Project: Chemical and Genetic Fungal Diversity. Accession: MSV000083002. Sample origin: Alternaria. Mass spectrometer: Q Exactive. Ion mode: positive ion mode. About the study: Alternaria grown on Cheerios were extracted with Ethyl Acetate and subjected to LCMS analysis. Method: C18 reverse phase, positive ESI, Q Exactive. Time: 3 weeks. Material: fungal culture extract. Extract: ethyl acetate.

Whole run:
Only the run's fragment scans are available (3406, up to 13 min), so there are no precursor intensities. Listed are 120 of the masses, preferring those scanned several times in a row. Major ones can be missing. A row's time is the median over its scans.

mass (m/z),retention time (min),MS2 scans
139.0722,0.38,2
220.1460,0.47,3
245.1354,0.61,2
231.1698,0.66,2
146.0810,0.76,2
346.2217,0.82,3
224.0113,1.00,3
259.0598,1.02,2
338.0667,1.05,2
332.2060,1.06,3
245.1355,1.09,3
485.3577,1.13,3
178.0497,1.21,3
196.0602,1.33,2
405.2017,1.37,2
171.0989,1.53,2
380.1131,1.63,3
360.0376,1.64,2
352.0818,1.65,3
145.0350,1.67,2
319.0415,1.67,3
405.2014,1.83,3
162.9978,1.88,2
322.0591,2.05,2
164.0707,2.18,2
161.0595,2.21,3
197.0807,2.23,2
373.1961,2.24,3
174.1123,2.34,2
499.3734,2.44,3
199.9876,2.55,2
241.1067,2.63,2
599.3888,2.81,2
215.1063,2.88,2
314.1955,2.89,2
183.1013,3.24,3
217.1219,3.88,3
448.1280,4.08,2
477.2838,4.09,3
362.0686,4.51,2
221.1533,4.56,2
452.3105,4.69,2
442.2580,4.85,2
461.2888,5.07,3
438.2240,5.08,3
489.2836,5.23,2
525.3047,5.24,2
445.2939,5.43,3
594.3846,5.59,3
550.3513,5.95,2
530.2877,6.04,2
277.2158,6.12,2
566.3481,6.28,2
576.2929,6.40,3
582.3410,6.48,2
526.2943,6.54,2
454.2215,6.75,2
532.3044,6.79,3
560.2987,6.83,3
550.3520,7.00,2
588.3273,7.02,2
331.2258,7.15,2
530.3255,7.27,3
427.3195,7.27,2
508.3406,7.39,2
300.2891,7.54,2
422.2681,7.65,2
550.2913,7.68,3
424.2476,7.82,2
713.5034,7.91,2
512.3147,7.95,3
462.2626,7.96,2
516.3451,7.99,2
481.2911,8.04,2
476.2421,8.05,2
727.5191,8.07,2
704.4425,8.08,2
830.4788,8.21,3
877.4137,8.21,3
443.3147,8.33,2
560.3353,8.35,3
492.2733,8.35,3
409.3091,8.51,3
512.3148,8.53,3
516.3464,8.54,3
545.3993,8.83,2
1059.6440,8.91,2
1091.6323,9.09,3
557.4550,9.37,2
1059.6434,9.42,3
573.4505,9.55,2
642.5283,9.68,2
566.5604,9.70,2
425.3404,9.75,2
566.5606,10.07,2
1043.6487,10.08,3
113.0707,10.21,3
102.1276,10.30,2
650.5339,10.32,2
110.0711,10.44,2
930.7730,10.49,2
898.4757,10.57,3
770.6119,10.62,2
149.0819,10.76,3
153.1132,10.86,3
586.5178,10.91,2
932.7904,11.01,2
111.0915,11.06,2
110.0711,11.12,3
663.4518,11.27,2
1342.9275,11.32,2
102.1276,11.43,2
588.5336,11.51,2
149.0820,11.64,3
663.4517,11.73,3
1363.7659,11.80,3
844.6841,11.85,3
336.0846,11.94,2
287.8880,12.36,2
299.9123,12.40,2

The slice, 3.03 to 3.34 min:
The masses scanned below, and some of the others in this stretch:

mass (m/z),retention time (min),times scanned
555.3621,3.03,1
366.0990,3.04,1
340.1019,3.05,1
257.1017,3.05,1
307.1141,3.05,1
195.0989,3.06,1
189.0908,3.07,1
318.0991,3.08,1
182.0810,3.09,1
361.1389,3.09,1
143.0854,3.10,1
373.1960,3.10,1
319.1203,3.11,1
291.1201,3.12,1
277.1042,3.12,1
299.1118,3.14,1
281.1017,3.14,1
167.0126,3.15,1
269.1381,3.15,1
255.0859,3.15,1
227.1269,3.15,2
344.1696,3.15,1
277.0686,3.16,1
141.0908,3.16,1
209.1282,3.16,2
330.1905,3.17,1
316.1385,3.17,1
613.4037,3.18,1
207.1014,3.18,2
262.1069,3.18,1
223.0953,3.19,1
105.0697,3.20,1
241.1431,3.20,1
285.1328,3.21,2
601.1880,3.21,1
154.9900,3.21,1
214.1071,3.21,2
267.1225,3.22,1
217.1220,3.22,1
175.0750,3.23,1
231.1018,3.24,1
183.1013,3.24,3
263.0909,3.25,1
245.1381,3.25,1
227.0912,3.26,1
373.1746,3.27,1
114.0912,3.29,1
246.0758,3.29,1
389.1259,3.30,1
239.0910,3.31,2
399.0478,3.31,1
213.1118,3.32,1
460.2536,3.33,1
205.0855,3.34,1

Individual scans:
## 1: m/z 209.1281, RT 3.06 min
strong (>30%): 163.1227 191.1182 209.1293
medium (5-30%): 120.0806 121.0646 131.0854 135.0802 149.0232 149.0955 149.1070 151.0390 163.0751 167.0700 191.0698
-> The ion is C11H17N2O2+. Estimated probability 0.99.

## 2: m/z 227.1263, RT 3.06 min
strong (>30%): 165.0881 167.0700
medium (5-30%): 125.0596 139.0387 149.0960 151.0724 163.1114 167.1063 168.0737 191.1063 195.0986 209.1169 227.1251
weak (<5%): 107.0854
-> Tentative composition C12H19O4+. This scan alone may not settle the call. Much of the strong signal is not assigned to this ion.

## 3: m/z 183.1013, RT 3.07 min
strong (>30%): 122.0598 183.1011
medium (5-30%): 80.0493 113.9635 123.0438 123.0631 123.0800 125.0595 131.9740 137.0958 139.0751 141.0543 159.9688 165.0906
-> Ion C10H15O3+, likely [M+H]+ of C10H14O3; structure open.

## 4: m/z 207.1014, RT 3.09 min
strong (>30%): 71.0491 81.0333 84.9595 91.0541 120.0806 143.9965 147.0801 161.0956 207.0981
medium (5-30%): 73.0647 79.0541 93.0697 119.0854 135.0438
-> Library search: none. No formula scored well. Mass differences fit CH2O2 to 161.0956, C2H4O2 to 147.0801. By mass alone: 119.0854 C9H11+, 91.0541 C7H7+, 81.0333 C5H5O+, 79.0541 C6H7+, 71.0491 C4H7O+.

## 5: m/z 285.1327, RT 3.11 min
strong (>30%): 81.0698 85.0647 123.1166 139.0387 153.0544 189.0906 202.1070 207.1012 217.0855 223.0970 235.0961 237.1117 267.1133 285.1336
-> Ion C14H21O6+, likely [M+H]+ of C14H20O6; structure open. Estimated probability 0.88.

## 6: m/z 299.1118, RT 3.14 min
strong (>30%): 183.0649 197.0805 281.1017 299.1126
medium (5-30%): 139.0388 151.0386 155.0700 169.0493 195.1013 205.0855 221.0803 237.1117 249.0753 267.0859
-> The ion is C14H19O7+. Estimated probability 1.00.

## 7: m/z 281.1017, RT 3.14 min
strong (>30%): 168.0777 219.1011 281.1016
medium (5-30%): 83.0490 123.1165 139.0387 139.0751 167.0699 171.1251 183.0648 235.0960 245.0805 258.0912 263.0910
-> Tentative composition C14H17O6+. Estimated probability 0.61.

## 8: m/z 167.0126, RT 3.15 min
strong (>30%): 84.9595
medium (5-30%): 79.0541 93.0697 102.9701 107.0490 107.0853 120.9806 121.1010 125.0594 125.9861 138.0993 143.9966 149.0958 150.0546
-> Reads as inorganic or metal-containing ion. This scan alone may not settle the call. Estimated probability 0.78.

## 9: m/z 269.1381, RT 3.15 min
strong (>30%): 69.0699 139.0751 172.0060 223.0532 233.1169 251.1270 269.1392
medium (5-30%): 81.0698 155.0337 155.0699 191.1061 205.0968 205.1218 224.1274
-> Ion C14H21O5+, likely [M+H]+ of C14H20O5; structure open. Estimated probability 0.80.

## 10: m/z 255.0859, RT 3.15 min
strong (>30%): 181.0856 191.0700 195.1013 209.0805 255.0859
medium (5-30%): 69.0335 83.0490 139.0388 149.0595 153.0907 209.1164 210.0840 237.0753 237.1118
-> Peaks explained: 209.0805 C11H13O4+, 191.0700 C11H11O3+, 181.0856 C10H13O3+, 139.0388 C7H7O3+. Ion C12H15O6+, likely [M+H]+ of C12H14O6; structure open. Estimated probability 0.98.

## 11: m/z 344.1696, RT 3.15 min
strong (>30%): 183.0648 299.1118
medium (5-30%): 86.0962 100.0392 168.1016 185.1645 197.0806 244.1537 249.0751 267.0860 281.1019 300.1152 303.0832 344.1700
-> Tentative composition C16H26NO7+. Estimated probability 0.62.

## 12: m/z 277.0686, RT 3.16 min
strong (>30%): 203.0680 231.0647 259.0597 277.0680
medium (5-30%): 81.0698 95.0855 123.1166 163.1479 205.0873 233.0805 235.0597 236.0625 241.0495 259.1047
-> Comes out with scan 10, and the two masses fit one molecule, C12H14O6, as [M+H]+ there and [M+Na]+ here. Without that clue: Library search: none. No formula scored well. Mass differences fit C2H2O3 to 203.0680. By mass alone: 95.0855 C7H11+, 81.0698 C6H9+.

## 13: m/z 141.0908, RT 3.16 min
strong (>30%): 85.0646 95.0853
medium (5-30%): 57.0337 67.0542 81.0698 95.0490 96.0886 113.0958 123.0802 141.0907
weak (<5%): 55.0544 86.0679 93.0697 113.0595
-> Ion C8H13O2+, likely [M+H]+ of C8H12O2; structure open. Estimated probability 0.75.

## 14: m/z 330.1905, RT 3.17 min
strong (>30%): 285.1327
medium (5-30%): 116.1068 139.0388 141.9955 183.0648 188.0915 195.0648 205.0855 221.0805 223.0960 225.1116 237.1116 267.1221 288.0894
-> Ion C16H28NO6+, likely [M+NH4]+ of C16H24O6; structure open. Estimated probability 0.93.

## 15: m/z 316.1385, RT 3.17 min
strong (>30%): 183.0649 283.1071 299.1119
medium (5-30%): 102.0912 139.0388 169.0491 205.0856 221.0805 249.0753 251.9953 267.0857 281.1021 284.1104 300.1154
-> Assigned ions: 299.1119 C14H19O7+, 281.1021 C14H17O6+, 183.0649 C9H11O4+. Ion C14H22NO7+, likely [M+NH4]+ of C14H18O7; structure open. Estimated probability 0.98.

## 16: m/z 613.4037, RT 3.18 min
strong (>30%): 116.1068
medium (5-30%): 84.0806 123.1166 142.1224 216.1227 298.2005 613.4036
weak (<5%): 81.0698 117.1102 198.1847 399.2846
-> Ion C32H57N2O9+, likely [M+H]+ of C32H56N2O9; structure open. Estimated probability 0.78.

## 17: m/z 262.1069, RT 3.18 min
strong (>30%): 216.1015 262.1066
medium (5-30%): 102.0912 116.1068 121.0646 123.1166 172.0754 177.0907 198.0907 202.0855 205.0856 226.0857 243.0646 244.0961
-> Ion C14H16NO4+, likely [M+H]+ of C14H15NO4; structure open. Estimated probability 0.84.

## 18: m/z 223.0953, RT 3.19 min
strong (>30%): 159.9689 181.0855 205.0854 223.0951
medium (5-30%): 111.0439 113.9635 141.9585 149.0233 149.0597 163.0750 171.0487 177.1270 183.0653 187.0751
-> Ion C12H15O4+, likely [M+H]+ of C12H14O4; structure open. Estimated probability 0.89.

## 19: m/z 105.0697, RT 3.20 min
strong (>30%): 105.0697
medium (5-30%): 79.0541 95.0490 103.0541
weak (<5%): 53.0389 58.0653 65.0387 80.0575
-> The ion is C8H9+.

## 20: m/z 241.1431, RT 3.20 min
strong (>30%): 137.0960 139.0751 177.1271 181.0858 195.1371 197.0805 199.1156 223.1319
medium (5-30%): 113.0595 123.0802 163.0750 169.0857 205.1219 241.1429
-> Fragment formulas: 197.0805 C10H13O4+, 195.1371 C12H19O2+, 181.0858 C10H13O3+, 177.1271 C12H17O+, 139.0751 C8H11O2+, 137.0960 C9H13O+. Ion C13H21O4+, likely [M+H]+ of C13H20O4; structure open. Estimated probability 0.93.

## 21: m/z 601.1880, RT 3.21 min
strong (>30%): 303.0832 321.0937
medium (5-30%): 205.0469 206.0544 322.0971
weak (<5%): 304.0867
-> Ion C28H34NaO13+, likely [M+Na]+ of C28H34O13; structure open. Estimated probability 0.76.

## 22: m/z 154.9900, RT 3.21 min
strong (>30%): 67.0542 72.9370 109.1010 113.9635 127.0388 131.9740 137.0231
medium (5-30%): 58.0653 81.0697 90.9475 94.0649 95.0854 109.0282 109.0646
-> Reads as iron adduct ion (FeC4H7N2O+). Estimated probability 0.93.

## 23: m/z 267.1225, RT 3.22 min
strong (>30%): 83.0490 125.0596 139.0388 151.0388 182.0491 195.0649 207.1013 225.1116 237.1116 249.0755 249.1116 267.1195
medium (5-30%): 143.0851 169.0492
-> Elutes with scan 5, and together they fit one molecule, C14H20O6, as [M+H]+ there and [M+H-H2O]+ here. Going by this scan only: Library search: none. No formula scored well. Mass differences fit H2O to 249.1116, CH2O to 237.1116, C2H2O to 225.1116, C2H4O2 to 207.1013. By mass alone: 143.0851 C11H11+, 139.0388 C7H7O3+, 125.0596 C7H9O2+, 83.0490 C5H7O+.

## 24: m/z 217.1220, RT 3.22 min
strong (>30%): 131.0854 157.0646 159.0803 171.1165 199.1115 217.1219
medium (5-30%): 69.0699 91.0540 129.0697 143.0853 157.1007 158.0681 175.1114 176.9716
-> Fragments: 199.1115 C14H15O+, 159.0803 C11H11O+, 157.0646 C11H9O+, 131.0854 C10H11+. The ion is C14H17O2+. Estimated probability 1.00.

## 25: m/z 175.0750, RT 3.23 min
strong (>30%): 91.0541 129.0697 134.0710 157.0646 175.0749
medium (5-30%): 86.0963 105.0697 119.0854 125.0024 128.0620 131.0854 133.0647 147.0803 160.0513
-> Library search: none. No formula scored well. Mass differences fit H2O to 157.0646, CO to 147.0803, CO2 to 131.0854, CH2O2 to 129.0697. By mass alone: 134.0710 C7H8N3+, 131.0854 C10H11+, 129.0697 C10H9+, 91.0541 C7H7+, 86.0963 C5H12N+.

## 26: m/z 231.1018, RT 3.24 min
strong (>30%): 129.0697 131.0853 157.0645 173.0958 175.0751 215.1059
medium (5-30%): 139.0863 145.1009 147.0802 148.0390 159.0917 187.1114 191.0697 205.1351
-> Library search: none. Formula candidates: C14H15O3+ 0.22. Mass differences fit CO2 to 187.1114, C3H2O3 to 145.1009. By mass alone: 159.0917 C10H11N2+, 145.1009 C11H13+, 139.0863 C7H11N2O+, 131.0853 C10H11+, 129.0697 C10H9+.

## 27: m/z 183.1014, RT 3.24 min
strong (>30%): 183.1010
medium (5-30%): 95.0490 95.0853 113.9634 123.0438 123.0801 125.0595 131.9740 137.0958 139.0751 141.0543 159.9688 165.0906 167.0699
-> Ion C10H15O3+, likely [M+H]+ of C10H14O3; structure open. Estimated probability 0.86.

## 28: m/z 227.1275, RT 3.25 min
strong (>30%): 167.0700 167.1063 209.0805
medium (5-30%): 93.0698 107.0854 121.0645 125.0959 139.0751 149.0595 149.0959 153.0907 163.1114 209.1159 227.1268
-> Assigned ions: 167.1063 C10H15O2+, 167.0700 C9H11O3+, 153.0907 C9H13O2+, 149.0959 C10H13O+, 149.0595 C9H9O2+, 125.0959 C8H13O+. The ion is C12H19O4+. Estimated probability 0.98.

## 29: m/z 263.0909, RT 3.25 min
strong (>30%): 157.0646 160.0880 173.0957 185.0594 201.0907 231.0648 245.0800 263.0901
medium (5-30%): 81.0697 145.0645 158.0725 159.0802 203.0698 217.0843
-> The ion is C14H15O5+. Estimated probability 0.99.
Possible structures for C14H14O5 [M+H]+ (probability):
COc1cc(C)c2c(c1)C1OC(=O)CC1(C)OC2=O, p=6%
COC(=O)C12CC(=O)OC1c1cc(OC)ccc1C2, p=5%
CC=C1C(=O)OC23C=CC4C(OC)=COC(OC12)C43 (in silico), p=5%
COC(=O)C1=CC2C=C(C)C1C1(CCC(=O)O1)C2=O, p=3%
something else, p=81%

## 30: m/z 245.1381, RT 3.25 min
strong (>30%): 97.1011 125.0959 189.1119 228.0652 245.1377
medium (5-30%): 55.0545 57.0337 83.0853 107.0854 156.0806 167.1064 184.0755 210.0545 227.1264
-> The ion is C12H21O5+. Estimated probability 1.00.

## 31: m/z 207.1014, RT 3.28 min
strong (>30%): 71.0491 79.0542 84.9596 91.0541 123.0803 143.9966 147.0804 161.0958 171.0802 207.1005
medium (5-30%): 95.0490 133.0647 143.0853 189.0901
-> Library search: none. No formula scored well. Mass differences fit H2O to 189.0901, 2 H2O to 171.0802, CH2O2 to 161.0958, C2H4O2 to 147.0804. By mass alone: 143.0853 C11H11+, 123.0803 C8H11O+, 91.0541 C7H7+, 79.0542 C6H7+, 71.0491 C4H7O+.

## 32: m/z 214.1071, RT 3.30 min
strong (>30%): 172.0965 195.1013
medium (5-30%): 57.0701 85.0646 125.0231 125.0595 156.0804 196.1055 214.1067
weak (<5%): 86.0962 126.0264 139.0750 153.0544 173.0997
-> Tentative composition C10H16NO4+. Estimated probability 0.78.

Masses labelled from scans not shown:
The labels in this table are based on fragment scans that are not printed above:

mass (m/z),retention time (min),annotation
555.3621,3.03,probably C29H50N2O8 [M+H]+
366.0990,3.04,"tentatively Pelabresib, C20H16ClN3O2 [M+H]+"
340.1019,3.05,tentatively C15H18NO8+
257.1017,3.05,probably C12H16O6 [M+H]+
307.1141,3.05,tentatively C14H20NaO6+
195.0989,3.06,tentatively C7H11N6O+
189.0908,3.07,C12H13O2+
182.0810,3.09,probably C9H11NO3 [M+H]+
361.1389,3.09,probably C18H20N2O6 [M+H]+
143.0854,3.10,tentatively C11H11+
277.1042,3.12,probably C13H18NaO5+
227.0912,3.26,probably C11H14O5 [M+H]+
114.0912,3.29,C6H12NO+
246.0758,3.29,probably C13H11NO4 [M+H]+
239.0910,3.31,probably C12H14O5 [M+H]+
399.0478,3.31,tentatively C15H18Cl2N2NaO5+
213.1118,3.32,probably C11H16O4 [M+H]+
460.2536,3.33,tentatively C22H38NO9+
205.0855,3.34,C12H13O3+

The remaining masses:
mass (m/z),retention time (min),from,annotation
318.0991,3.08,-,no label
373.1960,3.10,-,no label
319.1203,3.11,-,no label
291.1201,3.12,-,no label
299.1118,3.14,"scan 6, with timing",probably [M+H]+ of the molecule that gives 316.1385 (C14H18O7)
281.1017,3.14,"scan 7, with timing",probably [M+H-H2O]+ of the molecule that gives 316.1385 (C14H18O7)
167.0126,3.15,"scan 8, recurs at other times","probably an inorganic or metal-containing ion (perhaps background, or a peak's tail)"
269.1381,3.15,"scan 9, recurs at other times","probably C14H20O5 [M+H]+ (perhaps background, or a peak's tail)"
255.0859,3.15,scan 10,probably C12H14O6 [M+H]+
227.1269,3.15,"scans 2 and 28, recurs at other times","tentatively C12H19O4+ (the spectrum may be mixed) (perhaps background, or a peak's tail)"
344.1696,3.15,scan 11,tentatively C16H26NO7+
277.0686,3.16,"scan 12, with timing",probably [M+Na]+ of the molecule that gives 255.0859 (C12H14O6)
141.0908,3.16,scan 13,probably C8H12O2 [M+H]+
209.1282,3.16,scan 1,C11H17N2O2+
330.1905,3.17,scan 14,probably C16H24O6 [M+NH4]+
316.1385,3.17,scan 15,probably C14H18O7 [M+NH4]+
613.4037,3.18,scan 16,probably C32H56N2O9 [M+H]+
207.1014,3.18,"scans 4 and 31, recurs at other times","no label (perhaps background, or a peak's tail)"
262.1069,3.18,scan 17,probably C14H15NO4 [M+H]+
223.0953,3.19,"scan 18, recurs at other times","probably C12H14O4 [M+H]+ (perhaps background, or a peak's tail)"
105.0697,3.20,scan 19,probably C8H9+
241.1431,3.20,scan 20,probably C13H20O4 [M+H]+
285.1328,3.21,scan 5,probably C14H20O6 [M+H]+
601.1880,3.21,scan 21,probably C28H34O13 [M+Na]+
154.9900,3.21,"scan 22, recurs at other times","probably an iron adduct ion (perhaps background, or a peak's tail)"
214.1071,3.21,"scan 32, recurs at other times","tentatively C10H16NO4+ (perhaps background, or a peak's tail)"
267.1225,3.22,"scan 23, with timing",probably [M+H-H2O]+ of the molecule that gives 285.1328 (C14H20O6)
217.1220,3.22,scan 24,C14H17O2+
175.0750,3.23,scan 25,no label
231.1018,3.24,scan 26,no label
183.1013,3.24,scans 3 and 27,probably C10H14O3 [M+H]+
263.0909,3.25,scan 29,C14H15O5+
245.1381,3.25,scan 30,C12H21O5+
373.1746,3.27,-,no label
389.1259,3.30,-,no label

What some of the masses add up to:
- At 3.15 min, 2 masses probably come from one molecule, C12H14O6: 255.0859 [M+H]+ and 277.0686 [M+Na]+.
- At 3.17 min, 3 masses probably come from one molecule, C14H18O7: 316.1385 [M+NH4]+, 299.1118 [M+H]+ and 281.1017 [M+H-H2O]+.
- At 3.21 min, 2 masses probably come from one molecule, C14H20O6: 285.1328 [M+H]+ and 267.1225 [M+H-H2O]+.